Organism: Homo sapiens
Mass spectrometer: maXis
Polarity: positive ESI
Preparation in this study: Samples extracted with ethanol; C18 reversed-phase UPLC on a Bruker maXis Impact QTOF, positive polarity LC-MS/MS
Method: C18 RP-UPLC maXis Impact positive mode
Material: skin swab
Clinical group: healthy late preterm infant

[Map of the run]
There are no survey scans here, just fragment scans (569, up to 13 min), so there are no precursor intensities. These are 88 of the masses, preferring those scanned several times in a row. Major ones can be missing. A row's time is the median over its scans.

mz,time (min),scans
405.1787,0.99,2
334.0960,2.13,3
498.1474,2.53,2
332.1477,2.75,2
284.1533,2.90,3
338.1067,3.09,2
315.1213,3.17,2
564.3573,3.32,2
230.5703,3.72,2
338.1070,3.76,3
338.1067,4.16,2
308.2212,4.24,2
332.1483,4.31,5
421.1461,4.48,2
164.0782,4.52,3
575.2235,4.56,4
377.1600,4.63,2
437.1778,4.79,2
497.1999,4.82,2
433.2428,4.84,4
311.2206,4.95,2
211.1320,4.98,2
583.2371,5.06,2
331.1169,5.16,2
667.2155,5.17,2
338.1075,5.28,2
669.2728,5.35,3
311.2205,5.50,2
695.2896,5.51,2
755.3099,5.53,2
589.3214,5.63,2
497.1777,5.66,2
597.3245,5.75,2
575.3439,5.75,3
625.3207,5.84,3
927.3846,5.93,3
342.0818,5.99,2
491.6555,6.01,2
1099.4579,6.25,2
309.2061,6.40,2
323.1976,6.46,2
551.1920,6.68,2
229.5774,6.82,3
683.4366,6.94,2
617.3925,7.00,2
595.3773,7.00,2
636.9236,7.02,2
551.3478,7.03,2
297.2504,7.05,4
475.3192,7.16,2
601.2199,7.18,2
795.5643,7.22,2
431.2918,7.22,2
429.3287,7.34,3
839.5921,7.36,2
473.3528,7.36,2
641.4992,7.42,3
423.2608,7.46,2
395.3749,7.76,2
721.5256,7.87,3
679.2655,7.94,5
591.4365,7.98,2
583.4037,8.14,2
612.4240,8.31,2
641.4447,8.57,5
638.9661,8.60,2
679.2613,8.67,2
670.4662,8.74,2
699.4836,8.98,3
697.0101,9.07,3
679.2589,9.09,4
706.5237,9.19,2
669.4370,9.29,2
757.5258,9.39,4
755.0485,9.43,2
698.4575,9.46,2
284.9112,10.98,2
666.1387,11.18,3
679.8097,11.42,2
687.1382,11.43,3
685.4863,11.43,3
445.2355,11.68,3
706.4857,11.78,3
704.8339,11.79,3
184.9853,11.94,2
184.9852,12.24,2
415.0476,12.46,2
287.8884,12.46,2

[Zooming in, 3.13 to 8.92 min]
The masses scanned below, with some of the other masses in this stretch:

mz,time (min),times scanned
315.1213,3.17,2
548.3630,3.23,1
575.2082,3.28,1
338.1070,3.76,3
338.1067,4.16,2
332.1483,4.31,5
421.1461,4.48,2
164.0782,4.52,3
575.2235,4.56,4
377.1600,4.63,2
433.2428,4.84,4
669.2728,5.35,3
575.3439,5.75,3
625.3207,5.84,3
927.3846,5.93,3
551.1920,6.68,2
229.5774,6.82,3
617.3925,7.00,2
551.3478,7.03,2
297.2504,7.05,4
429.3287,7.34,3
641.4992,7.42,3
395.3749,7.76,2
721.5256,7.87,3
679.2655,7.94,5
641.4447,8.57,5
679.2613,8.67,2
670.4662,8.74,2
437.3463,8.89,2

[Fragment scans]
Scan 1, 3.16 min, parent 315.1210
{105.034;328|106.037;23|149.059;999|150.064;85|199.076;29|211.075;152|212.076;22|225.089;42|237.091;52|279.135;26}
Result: Tentatively Diethylene glycol dibenzoate, O=C(OCCOCCOC(=O)c1ccccc1)c1ccccc1 (C18H18O5, [M+H]+). A better scan would help confirm this.
Possible structures for C18H18O5 [M+H]+ (probability): Diethylene glycol dibenzoate, O=C(OCCOCCOC(=O)c1ccccc1)c1ccccc1 0.64; none of these 0.36
Fragment ions: m/z 237.091 C16H13O2+ (C2H6O3 lost); m/z 211.075 C14H11O2+; m/z 149.059 C9H9O2+; m/z 105.034 C7H5O+

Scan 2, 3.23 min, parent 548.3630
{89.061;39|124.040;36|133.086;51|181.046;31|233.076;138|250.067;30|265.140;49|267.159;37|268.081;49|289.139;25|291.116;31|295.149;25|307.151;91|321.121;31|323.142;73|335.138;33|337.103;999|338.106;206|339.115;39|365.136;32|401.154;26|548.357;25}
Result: Composition C24H54NO12+; not identified further. A better scan would help confirm this. Some main peaks are unassigned, so the spectrum may be mixed.

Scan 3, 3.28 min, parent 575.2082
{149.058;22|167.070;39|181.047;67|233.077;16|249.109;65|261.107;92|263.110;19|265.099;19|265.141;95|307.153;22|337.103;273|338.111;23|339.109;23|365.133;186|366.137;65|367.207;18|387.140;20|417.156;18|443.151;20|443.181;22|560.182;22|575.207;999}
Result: Likely Lyoniside, COc1cc(C2c3c(cc(OC)c(O)c3OC)CC(CO)C2COC2OCC(O)C(O)C2O)cc(OC)c1O or a close isomer (C27H36O12, [M+Na]+). A better scan would help confirm this.
Possible structures for C27H36O12 [M+Na]+ (probability): Lyoniside, COc1cc(C2c3c(cc(OC)c(O)c3OC)CC(CO)C2COC2OCC(O)C(O)C2O)cc(OC)c1O 0.23; COc1cc(C2c3c(cc(OC)c(OC4OCC(O)C(O)C4O)c3OC)CC(CO)C2CO)cc(OC)c1O 0.04; none of these 0.73
Fragment ions: m/z 575.207 C27H36NaO12+ precursor; m/z 365.133 C20H22NaO5+; m/z 337.103 C18H18NaO5+; m/z 261.107 C13H18NaO4+; m/z 249.109 C12H18NaO4+; m/z 233.077 C11H14NaO4+; m/z 181.047 C7H10NaO4+; m/z 149.058 C7H10NaO2+

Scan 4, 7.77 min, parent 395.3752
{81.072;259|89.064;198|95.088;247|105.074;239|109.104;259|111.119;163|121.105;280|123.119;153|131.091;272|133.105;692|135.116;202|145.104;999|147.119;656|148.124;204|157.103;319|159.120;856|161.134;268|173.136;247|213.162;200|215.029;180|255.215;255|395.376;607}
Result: Small ions: 111.119 C8H15+, 81.072 C6H9+.

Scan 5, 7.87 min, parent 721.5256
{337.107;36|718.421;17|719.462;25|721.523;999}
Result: Best ion formula, uncertain: C40H74NaO9+. This ion alone may not settle the call.

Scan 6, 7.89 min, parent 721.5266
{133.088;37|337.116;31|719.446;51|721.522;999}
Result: Composition C40H74NaO9+; not identified further. This ion alone may not settle the call.

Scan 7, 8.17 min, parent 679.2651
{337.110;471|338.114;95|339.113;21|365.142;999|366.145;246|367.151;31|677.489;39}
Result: Formula candidates: C33H43O15+, score 0.15.

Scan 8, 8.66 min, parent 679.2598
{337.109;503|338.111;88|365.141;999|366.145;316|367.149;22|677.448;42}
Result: Formula candidates: C33H43O15+, score 0.41; C31H44NaO15+, score 0.08.

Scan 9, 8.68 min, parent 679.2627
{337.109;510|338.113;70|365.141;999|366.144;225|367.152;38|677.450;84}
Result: Formula candidates: C33H43O15+, score 0.20.

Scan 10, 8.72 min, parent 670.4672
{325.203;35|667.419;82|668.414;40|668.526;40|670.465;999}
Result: Best ion formula, uncertain: C38H65NNaO7+. This ion alone may not settle the call.

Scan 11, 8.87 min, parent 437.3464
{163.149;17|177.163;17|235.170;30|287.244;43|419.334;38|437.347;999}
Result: Composition C30H45O2+; not identified further. A better scan would help confirm this.
Possible structures for C30H44O2 [M+H]+ (probability): CC1CCC2(C)CCC3(C)C(=CC(=O)C4C5(C)C=CC(=O)C(C)(C)C5CCC43C)C2C1C (in silico) 0.09; CC1(C)CCC2(C)CCC3(C)C(=CC(=O)C4C5(C)C=CC(=O)C(C)(C)C5CCC43C)C2C1 (in silico) 0.05; CC1(C)CCC2(C)CCC3(C)C(C(=O)C=C4C5(C)C=CC(=O)C(C)(C)C5CCC43C)C2C1 0.03; none of these 0.83
Fragment ions: m/z 437.347 C30H45O2+ precursor; m/z 419.334 C30H43O+ (H2O lost); m/z 235.170 C15H23O2+; m/z 177.163 C13H21+; m/z 163.149 C12H19+

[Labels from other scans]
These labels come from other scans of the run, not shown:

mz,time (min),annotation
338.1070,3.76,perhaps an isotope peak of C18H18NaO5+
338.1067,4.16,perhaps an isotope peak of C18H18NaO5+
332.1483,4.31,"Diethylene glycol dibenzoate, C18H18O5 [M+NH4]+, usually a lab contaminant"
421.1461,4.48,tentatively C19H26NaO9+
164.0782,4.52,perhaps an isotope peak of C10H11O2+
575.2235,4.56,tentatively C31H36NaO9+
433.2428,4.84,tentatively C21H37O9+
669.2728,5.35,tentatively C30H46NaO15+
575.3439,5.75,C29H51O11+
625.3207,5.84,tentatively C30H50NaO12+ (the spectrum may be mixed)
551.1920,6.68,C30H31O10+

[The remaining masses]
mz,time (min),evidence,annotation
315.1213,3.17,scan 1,"tentatively Diethylene glycol dibenzoate, C18H18O5 [M+H]+, usually a lab contaminant"
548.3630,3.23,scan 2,probably C24H54NO12+ (the spectrum may be mixed)
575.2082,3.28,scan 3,"likely Lyoniside or an isomer, C27H36O12 [M+Na]+"
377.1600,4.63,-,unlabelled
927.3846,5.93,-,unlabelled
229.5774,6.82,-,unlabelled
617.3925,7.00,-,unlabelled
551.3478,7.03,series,"likely an ethoxylated polymer, one of a series with steps of C2H4O"
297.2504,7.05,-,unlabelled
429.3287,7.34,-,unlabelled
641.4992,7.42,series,"likely an ethoxylated polymer, one of a series with steps of C2H4O"
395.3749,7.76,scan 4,unlabelled
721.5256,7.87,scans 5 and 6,tentatively C40H74NaO9+
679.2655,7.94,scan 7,unlabelled
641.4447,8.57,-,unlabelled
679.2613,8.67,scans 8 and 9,unlabelled
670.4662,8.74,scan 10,tentatively C38H65NNaO7+
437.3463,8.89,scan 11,probably C30H45O2+